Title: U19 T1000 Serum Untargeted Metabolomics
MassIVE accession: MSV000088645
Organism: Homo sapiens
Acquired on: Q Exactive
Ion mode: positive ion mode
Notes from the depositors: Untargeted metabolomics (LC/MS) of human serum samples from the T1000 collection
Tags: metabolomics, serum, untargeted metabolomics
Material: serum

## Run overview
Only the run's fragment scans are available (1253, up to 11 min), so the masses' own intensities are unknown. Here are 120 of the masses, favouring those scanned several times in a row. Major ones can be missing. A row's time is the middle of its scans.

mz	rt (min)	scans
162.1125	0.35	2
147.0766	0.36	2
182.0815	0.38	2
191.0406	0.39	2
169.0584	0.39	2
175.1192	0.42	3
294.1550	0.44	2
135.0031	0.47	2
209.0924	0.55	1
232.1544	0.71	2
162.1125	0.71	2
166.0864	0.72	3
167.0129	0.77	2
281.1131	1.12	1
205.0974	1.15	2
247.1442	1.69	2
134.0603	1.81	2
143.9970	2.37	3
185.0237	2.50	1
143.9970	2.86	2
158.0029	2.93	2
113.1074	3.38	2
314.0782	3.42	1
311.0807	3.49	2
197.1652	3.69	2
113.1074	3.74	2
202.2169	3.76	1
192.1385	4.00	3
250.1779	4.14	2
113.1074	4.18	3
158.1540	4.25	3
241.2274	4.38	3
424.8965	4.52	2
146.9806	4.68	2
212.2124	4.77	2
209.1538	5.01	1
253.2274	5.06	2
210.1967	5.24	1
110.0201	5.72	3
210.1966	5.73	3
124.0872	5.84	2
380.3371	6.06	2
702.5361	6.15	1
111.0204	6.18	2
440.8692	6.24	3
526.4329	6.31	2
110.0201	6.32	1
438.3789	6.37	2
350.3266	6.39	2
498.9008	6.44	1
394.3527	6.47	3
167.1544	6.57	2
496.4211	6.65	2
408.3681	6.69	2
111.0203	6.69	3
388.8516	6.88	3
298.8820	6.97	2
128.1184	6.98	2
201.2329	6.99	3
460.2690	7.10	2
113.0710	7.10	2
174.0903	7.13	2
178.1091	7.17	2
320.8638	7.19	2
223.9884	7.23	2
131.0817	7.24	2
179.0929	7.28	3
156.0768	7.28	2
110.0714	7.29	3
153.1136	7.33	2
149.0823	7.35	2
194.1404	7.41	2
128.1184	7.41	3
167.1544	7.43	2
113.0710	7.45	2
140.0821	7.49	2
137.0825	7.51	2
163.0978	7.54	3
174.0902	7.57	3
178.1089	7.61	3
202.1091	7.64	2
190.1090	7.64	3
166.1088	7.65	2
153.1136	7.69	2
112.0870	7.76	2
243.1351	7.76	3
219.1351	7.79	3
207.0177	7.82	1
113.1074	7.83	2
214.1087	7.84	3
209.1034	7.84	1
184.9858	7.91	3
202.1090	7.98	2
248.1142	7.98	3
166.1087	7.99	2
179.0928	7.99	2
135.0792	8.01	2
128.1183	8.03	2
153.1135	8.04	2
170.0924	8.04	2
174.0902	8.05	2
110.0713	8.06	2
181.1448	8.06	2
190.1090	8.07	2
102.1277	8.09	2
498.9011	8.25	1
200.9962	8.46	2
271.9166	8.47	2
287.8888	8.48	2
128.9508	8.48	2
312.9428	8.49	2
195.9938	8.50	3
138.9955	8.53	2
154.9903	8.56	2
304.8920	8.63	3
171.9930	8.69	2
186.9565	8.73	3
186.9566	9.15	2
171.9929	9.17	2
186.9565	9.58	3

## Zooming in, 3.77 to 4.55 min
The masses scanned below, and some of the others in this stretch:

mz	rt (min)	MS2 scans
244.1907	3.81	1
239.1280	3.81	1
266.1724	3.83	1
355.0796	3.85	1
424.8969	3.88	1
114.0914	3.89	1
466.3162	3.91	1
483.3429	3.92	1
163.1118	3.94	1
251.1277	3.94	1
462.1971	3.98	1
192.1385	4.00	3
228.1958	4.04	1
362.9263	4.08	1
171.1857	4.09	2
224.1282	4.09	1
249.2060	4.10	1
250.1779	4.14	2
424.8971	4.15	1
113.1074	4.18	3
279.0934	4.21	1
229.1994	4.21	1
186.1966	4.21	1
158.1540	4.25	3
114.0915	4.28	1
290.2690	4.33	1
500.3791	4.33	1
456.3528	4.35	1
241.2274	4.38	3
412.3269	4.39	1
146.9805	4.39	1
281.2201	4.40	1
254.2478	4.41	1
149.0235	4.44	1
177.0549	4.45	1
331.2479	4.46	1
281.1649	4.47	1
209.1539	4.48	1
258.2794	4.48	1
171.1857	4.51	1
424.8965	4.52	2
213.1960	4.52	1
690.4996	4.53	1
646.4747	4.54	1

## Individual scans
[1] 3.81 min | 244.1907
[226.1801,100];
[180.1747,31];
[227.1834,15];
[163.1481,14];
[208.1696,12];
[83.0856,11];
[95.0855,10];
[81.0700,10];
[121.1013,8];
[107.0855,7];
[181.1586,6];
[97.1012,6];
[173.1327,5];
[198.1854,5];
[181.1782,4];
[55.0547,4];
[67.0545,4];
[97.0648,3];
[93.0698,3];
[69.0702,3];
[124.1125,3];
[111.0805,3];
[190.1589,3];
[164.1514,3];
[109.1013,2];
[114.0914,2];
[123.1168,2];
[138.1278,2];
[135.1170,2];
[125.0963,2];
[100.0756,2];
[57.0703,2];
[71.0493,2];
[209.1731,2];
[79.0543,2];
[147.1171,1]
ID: Ion C13H26NO3+, likely [M+H]+ of C13H25NO3; structure open. Class: Fatty Acyls.
Peaks:
  81.0700 = C6H9+
  83.0856 = C6H11+
  95.0855 = C7H11+
  97.1012 = C7H13+
  107.0855 = C8H11+
  121.1013 = C9H13+
  163.1481 = C12H19+
  173.1327 = C13H17+
  180.1747 = C12H22N+ loss of CH2O2 + H2O
  181.1586 = C12H21O+ loss of CH5NO2
  198.1854 = C12H24NO+ loss of CH2O2
  208.1696 = C13H22NO+ loss of 2 H2O
  226.1801 = C13H24NO2+ loss of H2O
Candidates for C13H25NO3 [M+H]+, with the chance of each:
  13-amino-13-oxotridecanoic acid, NC(=O)CCCCCCCCCCCC(=O)O (in silico) 0.21
  not listed 0.79

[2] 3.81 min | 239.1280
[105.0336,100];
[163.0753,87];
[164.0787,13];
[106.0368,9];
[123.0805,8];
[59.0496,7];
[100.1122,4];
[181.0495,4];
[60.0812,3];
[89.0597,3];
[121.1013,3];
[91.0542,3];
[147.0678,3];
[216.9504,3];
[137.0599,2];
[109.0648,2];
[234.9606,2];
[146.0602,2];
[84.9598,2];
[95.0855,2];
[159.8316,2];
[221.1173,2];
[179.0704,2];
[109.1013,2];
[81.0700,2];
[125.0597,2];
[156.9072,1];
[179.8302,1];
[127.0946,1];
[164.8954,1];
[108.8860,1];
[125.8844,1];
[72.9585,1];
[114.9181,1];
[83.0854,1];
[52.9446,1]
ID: Ion C13H19O4+, likely [M+H]+ of C13H18O4; structure open.
Peaks:
  59.0496 = C3H7O+
  105.0336 = C7H5O+
  123.0805 = C8H11O+
  163.0753 = C10H11O2+ loss of C3H8O2
Candidates for C13H18O4 [M+H]+, with the chance of each:
  2-[2-(2-methoxyethoxy)ethoxy]-1-phenylethanone, COCCOCCOCC(=O)c1ccccc1 0.14
  1-(2-hydroxypropoxy)propan-2-yl benzoate, CC(O)COCC(C)OC(=O)c1ccccc1 0.09
  not listed 0.77

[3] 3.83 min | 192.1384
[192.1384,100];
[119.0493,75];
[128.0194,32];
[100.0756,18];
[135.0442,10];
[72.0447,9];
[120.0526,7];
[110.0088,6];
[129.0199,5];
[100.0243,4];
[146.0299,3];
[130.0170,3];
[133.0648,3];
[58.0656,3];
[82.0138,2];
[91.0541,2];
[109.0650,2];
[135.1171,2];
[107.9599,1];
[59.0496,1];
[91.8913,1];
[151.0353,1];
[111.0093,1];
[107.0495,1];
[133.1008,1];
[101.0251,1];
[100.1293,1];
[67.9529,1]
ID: [M+H]+ of C12H17NO: DEET, CCN(CC)C(=O)c1cccc(C)c1. Class: Benzene and substituted derivatives.
Peaks:
  72.0447 = C3H6NO+
  100.0756 = C5H10NO+ from *C(=O)N(CC)CC
  119.0493 = C8H7O+ from *C(=O)c1cccc(C)c1
  192.1384 = C12H18NO+ precursor
Candidates for C12H17NO [M+H]+, with the chance of each:
  DEET, CCN(CC)C(=O)c1cccc(C)c1 0.90
  N,N-diethyl-4-methylbenzamide, CCN(CC)C(=O)c1ccc(C)cc1 0.04
  not listed 0.06

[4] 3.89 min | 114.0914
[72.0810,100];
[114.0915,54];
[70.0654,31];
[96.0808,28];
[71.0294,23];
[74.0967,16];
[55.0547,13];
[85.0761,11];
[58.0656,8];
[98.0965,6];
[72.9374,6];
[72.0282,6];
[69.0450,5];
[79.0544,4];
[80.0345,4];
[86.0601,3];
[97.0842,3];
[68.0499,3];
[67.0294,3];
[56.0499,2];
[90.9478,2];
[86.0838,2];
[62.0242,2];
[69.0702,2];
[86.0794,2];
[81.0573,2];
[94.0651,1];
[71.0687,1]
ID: Ion formula C6H12NO+; adduct and structure open.
Peaks:
  55.0547 = C4H7+ loss of C2H5NO
  58.0656 = C3H8N+ loss of C3H4O
  70.0654 = C4H8N+ loss of C2H4O
  72.0810 = C4H10N+ loss of C2H2O
  79.0544 = C6H7+ loss of H2O + NH3
  96.0808 = C6H10N+ loss of H2O
  114.0915 = C6H12NO+ precursor

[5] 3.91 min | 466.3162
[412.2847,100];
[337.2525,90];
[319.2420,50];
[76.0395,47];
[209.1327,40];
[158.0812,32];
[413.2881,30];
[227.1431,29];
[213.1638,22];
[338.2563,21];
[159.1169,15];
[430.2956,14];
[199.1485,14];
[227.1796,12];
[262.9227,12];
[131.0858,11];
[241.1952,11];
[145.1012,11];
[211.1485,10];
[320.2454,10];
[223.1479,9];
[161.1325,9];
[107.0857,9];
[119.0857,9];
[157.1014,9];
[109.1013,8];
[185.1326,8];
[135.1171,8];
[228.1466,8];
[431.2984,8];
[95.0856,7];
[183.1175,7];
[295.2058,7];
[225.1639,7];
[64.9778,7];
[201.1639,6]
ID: [M+H]+ of glycocholic acid (C26H43NO6); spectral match. CC(CCC(=O)NCC(=O)O)C1CCC2C3C(O)CC4CC(O)CCC4(C)C3CC(O)C12C. Compound class: Lipids and lipid-like molecules / Steroids and steroid derivatives.
Peaks:
  76.0395 = C2H6NO2+
  95.0856 = C7H11+
  107.0857 = C8H11+
  109.1013 = C8H13+
  119.0857 = C9H11+
  131.0858 = C10H11+
  135.1171 = C10H15+
  145.1012 = C11H13+
  157.1014 = C12H13+
  158.0812 = C7H12NO3+ from *C(C)CCC(=O)NCC(=O)O
  159.1169 = C12H15+
  161.1325 = C12H17+
  183.1175 = C14H15+
  185.1326 = C14H17+
  199.1485 = C15H19+
  201.1639 = C15H21+
  209.1327 = C16H17+
  211.1485 = C16H19+
  213.1638 = C16H21+
  223.1479 = C17H19+
  225.1639 = C17H21+
  227.1431 = C16H19O+
  227.1796 = C17H23+
  241.1952 = C18H25+
  319.2420 = C24H31+
  337.2525 = C24H33O+
  412.2847 = C26H38NO3+ loss of 3 H2O
  430.2956 = C26H40NO4+ loss of 2 H2O

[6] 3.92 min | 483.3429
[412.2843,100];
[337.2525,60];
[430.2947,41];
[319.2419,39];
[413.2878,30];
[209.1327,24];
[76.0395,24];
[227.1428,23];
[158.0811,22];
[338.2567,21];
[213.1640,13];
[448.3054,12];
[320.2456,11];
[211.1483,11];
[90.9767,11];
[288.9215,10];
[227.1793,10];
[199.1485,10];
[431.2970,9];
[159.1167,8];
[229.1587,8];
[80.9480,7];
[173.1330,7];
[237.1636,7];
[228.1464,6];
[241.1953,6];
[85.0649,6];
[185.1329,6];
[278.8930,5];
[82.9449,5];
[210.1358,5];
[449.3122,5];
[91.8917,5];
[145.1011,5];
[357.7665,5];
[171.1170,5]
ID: Elutes with scan 5, and the two masses fit one molecule, C26H43NO6, as [M+H]+ there and [M+NH4]+ here. Tentative: glycocholic acid (C26H43NO6, [M+NH4]+), CC(CCC(=O)NCC(=O)O)C1CCC2C3C(O)CC4CC(O)CCC4(C)C3CC(O)C12C, or a close isomer. (Lipids and lipid-like molecules / Steroids and steroid derivatives).
Peaks:
  76.0395 = C2H6NO2+
  85.0649 = C5H9O+
  145.1011 = C11H13+
  158.0811 = C7H12NO3+
  159.1167 = C12H15+
  185.1329 = C14H17+
  199.1485 = C15H19+
  209.1327 = C16H17+
  211.1483 = C16H19+
  213.1640 = C16H21+
  227.1428 = C16H19O+
  227.1793 = C17H23+
  229.1587 = C16H21O+
  237.1636 = C18H21+
  241.1953 = C18H25+
  319.2419 = C24H31+
  337.2525 = C24H33O+
  412.2843 = C26H38NO3+
  430.2947 = C26H40NO4+ loss of 2 H2O + NH3

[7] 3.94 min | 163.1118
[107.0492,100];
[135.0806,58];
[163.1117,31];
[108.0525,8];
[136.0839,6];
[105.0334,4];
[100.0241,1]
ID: Ion formula C11H15O+; adduct and structure open.
Peaks:
  107.0492 = C7H7O+ loss of C4H8
  135.0806 = C9H11O+ loss of C2H4
  163.1117 = C11H15O+ precursor
Candidates for C11H16O2 [M+H-H2O]+, with the chance of each:
  1-(4-ethoxyphenyl)propan-1-ol, CCOc1ccc(C(O)CC)cc1 0.18
  not listed 0.82

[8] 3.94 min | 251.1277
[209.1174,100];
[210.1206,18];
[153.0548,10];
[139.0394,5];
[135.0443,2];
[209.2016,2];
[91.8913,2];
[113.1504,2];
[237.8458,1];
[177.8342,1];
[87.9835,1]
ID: Ion formula C14H19O4+; adduct and structure open.
Peaks:
  139.0394 = C7H7O3+
  153.0548 = C8H9O3+ loss of C6H10O
  209.1174 = C12H17O3+ loss of C2H2O
Candidates, with the chance of each:
  CCCCCc1oc(CCC(=O)O)c(C(=O)O)c1C as [M+H-H2O]+ 0.12
  (7-methoxy-2,2-dimethyl-3,4-dihydrochromen-6-yl) acetate, COc1cc2c(cc1OC(C)=O)CCC(C)(C)O2 as [M+H]+ 0.10
  not listed 0.78

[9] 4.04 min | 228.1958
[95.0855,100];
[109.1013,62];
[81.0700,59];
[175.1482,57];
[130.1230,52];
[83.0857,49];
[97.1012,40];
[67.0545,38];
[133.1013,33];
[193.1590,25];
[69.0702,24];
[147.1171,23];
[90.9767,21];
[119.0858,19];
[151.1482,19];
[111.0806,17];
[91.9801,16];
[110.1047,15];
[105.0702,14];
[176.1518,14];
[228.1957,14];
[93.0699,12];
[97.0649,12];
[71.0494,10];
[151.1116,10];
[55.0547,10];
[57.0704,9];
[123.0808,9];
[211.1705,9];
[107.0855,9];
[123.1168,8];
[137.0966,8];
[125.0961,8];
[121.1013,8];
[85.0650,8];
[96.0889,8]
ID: Ion formula C13H26NO2+; adduct and structure open. Class: Fatty Acyls.
Peaks:
  55.0547 = C4H7+
  57.0704 = C4H9+
  67.0545 = C5H7+
  69.0702 = C5H9+
  71.0494 = C4H7O+
  81.0700 = C6H9+
  83.0857 = C6H11+
  85.0650 = C5H9O+
  93.0699 = C7H9+
  95.0855 = C7H11+
  97.0649 = C6H9O+
  97.1012 = C7H13+
  105.0702 = C8H9+
  107.0855 = C8H11+
  109.1013 = C8H13+
  111.0806 = C7H11O+
  119.0858 = C9H11+
  121.1013 = C9H13+
  123.0808 = C8H11O+
  123.1168 = C9H15+
  125.0961 = C8H13O+
  130.1230 = C7H16NO+ loss of C6H10O
  133.1013 = C10H13+
  147.1171 = C11H15+
  151.1116 = C10H15O+
  151.1482 = C11H19+ loss of C2H7NO2
  175.1482 = C13H19+ loss of 2 H2O + NH3
  193.1590 = C13H21O+ loss of H2O + NH3
  228.1957 = C13H26NO2+ precursor

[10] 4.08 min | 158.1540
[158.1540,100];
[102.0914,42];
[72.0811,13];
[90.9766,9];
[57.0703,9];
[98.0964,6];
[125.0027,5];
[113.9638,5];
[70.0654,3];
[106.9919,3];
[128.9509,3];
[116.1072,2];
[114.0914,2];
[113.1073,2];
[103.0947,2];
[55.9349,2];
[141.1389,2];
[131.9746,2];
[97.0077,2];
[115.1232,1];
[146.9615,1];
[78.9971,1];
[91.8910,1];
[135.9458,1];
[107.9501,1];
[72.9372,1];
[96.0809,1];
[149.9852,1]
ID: Ion C9H20NO+, likely [M+H]+ of C9H19NO; structure open.
Peaks:
  57.0703 = C4H9+
  70.0654 = C4H8N+ loss of C5H12O
  72.0811 = C4H10N+ loss of C5H10O
  98.0964 = C6H12N+ loss of C3H8O
  102.0914 = C5H12NO+ loss of C4H8
  114.0914 = C6H12NO+ loss of C3H8
  116.1072 = C6H14NO+ loss of C3H6
  158.1540 = C9H20NO+ precursor
Candidates for C9H19NO [M+H]+, with the chance of each:
  N-(2-methylpropyl)pentanamide, CCCCC(=O)NCC(C)C 0.11
  3-methyl-N-(2-methylpropyl)butanamide, CC(C)CNC(=O)CC(C)C 0.08
  N,N-dibutylformamide, CCCCN(C=O)CCCC 0.04
  not listed 0.77

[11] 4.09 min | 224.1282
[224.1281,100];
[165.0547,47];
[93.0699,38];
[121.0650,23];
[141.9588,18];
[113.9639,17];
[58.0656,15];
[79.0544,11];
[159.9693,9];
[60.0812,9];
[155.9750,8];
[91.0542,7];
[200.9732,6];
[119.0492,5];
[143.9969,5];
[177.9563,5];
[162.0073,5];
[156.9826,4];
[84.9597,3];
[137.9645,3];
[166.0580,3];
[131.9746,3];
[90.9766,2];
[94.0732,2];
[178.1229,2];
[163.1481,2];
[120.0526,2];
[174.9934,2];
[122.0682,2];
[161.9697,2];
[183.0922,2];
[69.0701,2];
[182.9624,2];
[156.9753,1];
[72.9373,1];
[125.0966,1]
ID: Ion formula C12H18NO3+; adduct and structure open.
Peaks:
  58.0656 = C3H8N+
  60.0812 = C3H10N+
  79.0544 = C6H7+
  91.0542 = C7H7+
  93.0699 = C7H9+
  119.0492 = C8H7O+
  121.0650 = C8H9O+
  165.0547 = C9H9O3+ loss of C3H9N
  178.1229 = C11H16NO+ loss of CH2O2
  224.1281 = C12H18NO3+ precursor

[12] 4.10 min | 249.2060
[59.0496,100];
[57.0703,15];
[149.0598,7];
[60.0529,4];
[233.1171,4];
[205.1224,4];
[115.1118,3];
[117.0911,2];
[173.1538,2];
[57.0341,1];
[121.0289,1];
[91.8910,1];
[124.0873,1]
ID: Ion C13H29O4+, likely [M+H]+ of C13H28O4; structure open. Class: Organooxygen compounds.
Peaks:
  57.0703 = C4H9+
  59.0496 = C3H7O+
Candidates for C13H28O4 [M+H]+, with the chance of each:
  Tri(propylene glycol) butyl ether, CCCCOCC(C)OCC(C)OCC(C)O 0.08
  2-[2-(2-butoxypropoxy)propoxy]propan-1-ol, CCCCOC(C)COC(C)COC(C)CO 0.04
  3-[3-(3-butoxypropoxy)propoxy]propan-1-ol, CCCCOCCCOCCCOCCCO 0.04
  not listed 0.84

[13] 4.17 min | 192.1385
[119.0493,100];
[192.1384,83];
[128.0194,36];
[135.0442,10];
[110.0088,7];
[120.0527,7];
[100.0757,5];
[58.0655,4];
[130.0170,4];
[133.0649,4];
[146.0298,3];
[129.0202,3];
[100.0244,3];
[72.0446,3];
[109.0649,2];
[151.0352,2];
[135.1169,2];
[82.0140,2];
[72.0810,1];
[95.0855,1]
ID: Ion formula C12H18NO+; adduct and structure open. Class: Benzene and substituted derivatives.
Peaks:
  100.0757 = C5H10NO+ loss of C7H8
  119.0493 = C8H7O+ loss of C4H11N
  192.1384 = C12H18NO+ precursor

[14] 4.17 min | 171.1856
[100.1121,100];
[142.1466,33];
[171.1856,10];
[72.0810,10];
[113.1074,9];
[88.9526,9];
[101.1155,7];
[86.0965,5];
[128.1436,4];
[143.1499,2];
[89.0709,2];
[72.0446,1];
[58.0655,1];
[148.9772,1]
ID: Ion C10H23N2+, likely [M+H]+ of C10H22N2; structure open.
Peaks:
  72.0810 = C4H10N+ loss of C6H13N
  86.0965 = C5H12N+ loss of C5H11N
  100.1121 = C6H14N+ loss of C4H9N
  113.1074 = C6H13N2+ loss of C4H10
  171.1856 = C10H23N2+ precursor
Candidates for C10H22N2 [M+H]+, with the chance of each:
  N,N,N',N'-tetraethylethene-1,2-diamine, CCN(C=CN(CC)CC)CC 0.17
  not listed 0.83

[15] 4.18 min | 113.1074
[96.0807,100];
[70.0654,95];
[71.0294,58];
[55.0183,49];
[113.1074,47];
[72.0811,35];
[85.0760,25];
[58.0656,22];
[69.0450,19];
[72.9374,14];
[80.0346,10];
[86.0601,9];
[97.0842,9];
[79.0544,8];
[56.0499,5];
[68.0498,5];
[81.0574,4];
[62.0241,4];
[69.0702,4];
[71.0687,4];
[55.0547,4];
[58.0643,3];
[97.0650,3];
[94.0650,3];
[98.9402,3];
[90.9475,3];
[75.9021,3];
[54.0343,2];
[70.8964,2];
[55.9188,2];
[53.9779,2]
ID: Ion formula C6H13N2+; adduct and structure open.
Peaks:
  56.0499 = C3H6N+ loss of C3H7N
  58.0656 = C3H8N+ loss of C3H5N
  68.0498 = C4H6N+ loss of C2H7N
  69.0450 = C3H5N2+ loss of C3H8
  70.0654 = C4H8N+ loss of C2H5N
  72.0811 = C4H10N+ loss of C2H3N
  85.0760 = C4H9N2+ loss of C2H4
  96.0807 = C6H10N+ loss of NH3
  113.1074 = C6H13N2+ precursor

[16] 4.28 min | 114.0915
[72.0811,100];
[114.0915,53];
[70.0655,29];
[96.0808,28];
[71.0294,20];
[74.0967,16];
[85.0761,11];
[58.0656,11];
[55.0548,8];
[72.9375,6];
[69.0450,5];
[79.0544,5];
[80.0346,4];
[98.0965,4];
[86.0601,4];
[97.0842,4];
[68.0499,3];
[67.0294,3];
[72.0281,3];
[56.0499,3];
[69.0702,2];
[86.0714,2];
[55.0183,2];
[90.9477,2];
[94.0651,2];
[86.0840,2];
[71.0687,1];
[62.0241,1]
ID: Ion formula C6H12NO+; adduct and structure open.
Peaks:
  55.0548 = C4H7+ loss of C2H5NO
  58.0656 = C3H8N+ loss of C3H4O
  70.0655 = C4H8N+ loss of C2H4O
  72.0811 = C4H10N+ loss of C2H2O
  79.0544 = C6H7+ loss of H2O + NH3
  86.0601 = C4H8NO+ loss of C2H4
  96.0808 = C6H10N+ loss of H2O
  114.0915 = C6H12NO+ precursor

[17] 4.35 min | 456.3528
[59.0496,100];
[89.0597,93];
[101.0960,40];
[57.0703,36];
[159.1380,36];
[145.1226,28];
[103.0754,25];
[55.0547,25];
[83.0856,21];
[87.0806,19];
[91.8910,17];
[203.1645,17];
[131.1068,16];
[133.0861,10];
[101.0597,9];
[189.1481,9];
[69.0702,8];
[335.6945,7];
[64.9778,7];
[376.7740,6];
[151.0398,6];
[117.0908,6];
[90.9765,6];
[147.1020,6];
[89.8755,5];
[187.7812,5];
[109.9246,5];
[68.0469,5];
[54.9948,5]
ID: Ion C22H50NO8+, likely [M+NH4]+ of C22H46O8; structure open. Class: Organooxygen compounds.
Peaks:
  55.0547 = C4H7+
  57.0703 = C4H9+
  59.0496 = C3H7O+
  69.0702 = C5H9+
  83.0856 = C6H11+
  87.0806 = C5H11O+
  89.0597 = C4H9O2+
  101.0597 = C5H9O2+
  101.0960 = C6H13O+
  103.0754 = C5H11O2+
  117.0908 = C6H13O2+
  131.1068 = C7H15O2+
  133.0861 = C6H13O3+
  145.1226 = C8H17O2+
  147.1020 = C7H15O3+
  151.0398 = C8H7O3+
  159.1380 = C9H19O2+
  189.1481 = C10H21O3+
  203.1645 = C11H23O3+

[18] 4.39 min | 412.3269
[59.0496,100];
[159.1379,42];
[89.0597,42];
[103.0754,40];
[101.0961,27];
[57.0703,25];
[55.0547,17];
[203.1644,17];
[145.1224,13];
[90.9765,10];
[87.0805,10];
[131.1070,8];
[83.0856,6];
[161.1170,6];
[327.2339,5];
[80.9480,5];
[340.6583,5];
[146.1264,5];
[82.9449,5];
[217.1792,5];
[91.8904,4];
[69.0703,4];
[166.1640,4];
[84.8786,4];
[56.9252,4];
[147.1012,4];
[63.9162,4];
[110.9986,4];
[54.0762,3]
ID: Ion C20H46NO7+, likely [M+NH4]+ of C20H42O7; structure open. Class: Organooxygen compounds.
Peaks:
  55.0547 = C4H7+
  57.0703 = C4H9+
  59.0496 = C3H7O+
  69.0703 = C5H9+
  83.0856 = C6H11+
  87.0805 = C5H11O+
  89.0597 = C4H9O2+
  101.0961 = C6H13O+
  103.0754 = C5H11O2+
  131.1070 = C7H15O2+
  145.1224 = C8H17O2+
  159.1379 = C9H19O2+
  161.1170 = C8H17O3+
  203.1644 = C11H23O3+
  217.1792 = C12H25O3+

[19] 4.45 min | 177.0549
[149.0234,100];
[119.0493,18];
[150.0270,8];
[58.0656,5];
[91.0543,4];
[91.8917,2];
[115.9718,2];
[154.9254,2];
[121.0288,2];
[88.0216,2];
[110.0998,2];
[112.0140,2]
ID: Ion formula C10H9O3+; adduct and structure open. Possibly formed in the source.
Peaks:
  91.0543 = C7H7+ loss of C3H2O3
  119.0493 = C8H7O+ loss of C2H2O2
  149.0234 = C8H5O3+ loss of C2H4

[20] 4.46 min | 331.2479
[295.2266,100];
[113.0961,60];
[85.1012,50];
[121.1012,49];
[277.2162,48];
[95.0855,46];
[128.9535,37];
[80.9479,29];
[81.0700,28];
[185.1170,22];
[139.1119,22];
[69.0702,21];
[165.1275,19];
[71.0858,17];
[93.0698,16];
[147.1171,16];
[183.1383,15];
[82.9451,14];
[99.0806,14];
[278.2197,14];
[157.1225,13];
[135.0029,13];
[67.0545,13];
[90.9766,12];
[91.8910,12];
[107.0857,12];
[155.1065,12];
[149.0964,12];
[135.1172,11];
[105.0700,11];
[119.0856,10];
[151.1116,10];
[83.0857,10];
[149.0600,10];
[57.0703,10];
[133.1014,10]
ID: Ion C18H35O5+, likely [M+H]+ of C18H34O5; structure open.
Peaks:
  57.0703 = C4H9+
  67.0545 = C5H7+
  69.0702 = C5H9+
  71.0858 = C5H11+
  81.0700 = C6H9+
  83.0857 = C6H11+
  85.1012 = C6H13+
  93.0698 = C7H9+
  95.0855 = C7H11+
  99.0806 = C6H11O+
  105.0700 = C8H9+
  107.0857 = C8H11+
  113.0961 = C7H13O+
  119.0856 = C9H11+
  121.1012 = C9H13+
  133.1014 = C10H13+
  135.1172 = C10H15+
  139.1119 = C9H15O+
  147.1171 = C11H15+
  149.0600 = C9H9O2+
  149.0964 = C10H13O+
  151.1116 = C10H15O+
  155.1065 = C9H15O2+
  157.1225 = C9H17O2+
  165.1275 = C11H17O+
  183.1383 = C11H19O2+
  185.1170 = C10H17O3+
  277.2162 = C18H29O2+ loss of 3 H2O
  295.2266 = C18H31O3+ loss of 2 H2O

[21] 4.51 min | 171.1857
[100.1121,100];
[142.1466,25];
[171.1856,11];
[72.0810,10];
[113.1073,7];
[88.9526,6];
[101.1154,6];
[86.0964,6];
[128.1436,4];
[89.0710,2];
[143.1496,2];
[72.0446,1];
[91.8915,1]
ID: Ion C10H23N2+, likely [M+H]+ of C10H22N2; structure open.
Peaks:
  72.0810 = C4H10N+ loss of C6H13N
  86.0964 = C5H12N+ loss of C5H11N
  100.1121 = C6H14N+ loss of C4H9N
  113.1073 = C6H13N2+ loss of C4H10
  171.1856 = C10H23N2+ precursor
Candidates for C10H22N2 [M+H]+, with the chance of each:
  N,N,N',N'-tetraethylethene-1,2-diamine, CCN(C=CN(CC)CC)CC 0.17
  not listed 0.83

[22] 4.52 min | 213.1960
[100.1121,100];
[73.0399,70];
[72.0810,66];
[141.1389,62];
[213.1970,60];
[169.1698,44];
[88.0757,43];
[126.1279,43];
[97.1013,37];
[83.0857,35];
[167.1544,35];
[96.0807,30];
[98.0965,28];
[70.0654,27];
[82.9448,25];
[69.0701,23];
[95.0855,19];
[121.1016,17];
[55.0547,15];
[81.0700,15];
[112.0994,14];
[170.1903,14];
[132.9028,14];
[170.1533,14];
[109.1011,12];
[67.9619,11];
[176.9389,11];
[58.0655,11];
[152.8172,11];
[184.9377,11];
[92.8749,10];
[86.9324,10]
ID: Ion C12H25N2O+, likely [M+H]+ of C12H24N2O; structure open.
Peaks:
  55.0547 = C4H7+
  58.0655 = C3H8N+
  69.0701 = C5H9+
  70.0654 = C4H8N+
  72.0810 = C4H10N+
  73.0399 = C2H5N2O+
  81.0700 = C6H9+
  83.0857 = C6H11+
  88.0757 = C4H10NO+
  95.0855 = C7H11+
  96.0807 = C6H10N+
  97.1013 = C7H13+
  98.0965 = C6H12N+
  100.1121 = C6H14N+
  109.1011 = C8H13+
  121.1016 = C9H13+
  126.1279 = C8H16N+ loss of C4H9NO
  141.1389 = C8H17N2+ loss of C4H8O
  167.1544 = C10H19N2+ loss of C2H6O
  169.1698 = C10H21N2+ loss of C2H4O
  170.1533 = C10H20NO+ loss of C2H5N
  170.1903 = C11H24N+ loss of HNCO
  213.1970 = C12H25N2O+ precursor
Candidates for C12H24N2O [M+H]+, with the chance of each:
  C=CCCCCCCCCCNC(N)=O (in silico) 0.12
  not listed 0.88

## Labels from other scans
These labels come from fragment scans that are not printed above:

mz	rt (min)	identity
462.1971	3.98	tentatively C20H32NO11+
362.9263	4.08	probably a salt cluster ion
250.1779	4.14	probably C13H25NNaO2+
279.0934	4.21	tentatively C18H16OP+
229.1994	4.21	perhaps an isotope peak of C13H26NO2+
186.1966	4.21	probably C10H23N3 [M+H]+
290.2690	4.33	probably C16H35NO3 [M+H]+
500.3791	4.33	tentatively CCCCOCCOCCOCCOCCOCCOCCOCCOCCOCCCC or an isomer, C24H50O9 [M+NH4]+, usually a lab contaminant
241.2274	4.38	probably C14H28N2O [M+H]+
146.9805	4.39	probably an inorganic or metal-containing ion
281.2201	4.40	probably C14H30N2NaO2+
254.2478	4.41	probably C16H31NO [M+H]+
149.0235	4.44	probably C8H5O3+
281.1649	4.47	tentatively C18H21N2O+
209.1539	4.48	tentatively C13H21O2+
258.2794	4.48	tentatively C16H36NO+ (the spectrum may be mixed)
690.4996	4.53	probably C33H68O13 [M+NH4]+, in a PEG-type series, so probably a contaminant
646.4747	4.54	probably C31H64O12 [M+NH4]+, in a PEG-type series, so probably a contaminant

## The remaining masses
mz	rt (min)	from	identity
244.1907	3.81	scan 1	probably C13H25NO3 [M+H]+
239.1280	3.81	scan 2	probably C13H18O4 [M+H]+
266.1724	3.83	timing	probably [M+Na]+ of the molecule that gives 244.1907 (C13H25NO3)
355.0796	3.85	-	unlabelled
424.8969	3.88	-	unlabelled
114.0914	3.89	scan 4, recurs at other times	C6H12NO+ (perhaps background, or a peak's tail)
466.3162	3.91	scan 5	putatively glycocholic acid, C26H43NO6 [M+H]+
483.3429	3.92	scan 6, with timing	probably [M+NH4]+ of the molecule that gives 466.3162 (putatively glycocholic acid)
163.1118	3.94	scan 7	C11H15O+
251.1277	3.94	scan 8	C14H19O4+
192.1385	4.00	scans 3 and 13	DEET, C12H17NO [M+H]+
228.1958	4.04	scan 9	C13H26NO2+
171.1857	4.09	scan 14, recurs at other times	probably C10H22N2 [M+H]+ (perhaps background, or a peak's tail)
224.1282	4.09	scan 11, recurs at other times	C12H18NO3+ (perhaps background, or a peak's tail)
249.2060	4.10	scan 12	probably C13H28O4 [M+H]+
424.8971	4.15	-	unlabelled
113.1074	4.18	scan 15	C6H13N2+
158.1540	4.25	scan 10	probably C9H19NO [M+H]+
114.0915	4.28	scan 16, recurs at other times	C6H12NO+ (perhaps background, or a peak's tail)
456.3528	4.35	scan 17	probably C22H46O8 [M+NH4]+
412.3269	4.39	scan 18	probably C20H42O7 [M+NH4]+
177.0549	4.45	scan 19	C10H9O3+
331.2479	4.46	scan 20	probably C18H34O5 [M+H]+
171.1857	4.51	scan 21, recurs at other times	probably C10H22N2 [M+H]+ (perhaps background, or a peak's tail)
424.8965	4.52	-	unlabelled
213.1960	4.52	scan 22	probably C12H24N2O [M+H]+

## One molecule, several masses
- At 3.81 min, 2 masses probably come from one molecule, C13H25NO3: 244.1907 [M+H]+ and 266.1724 [M+Na]+.
- At 3.91 min, 2 masses probably come from one molecule, putatively glycocholic acid (C26H43NO6): 466.3162 [M+H]+ and 483.3429 [M+NH4]+.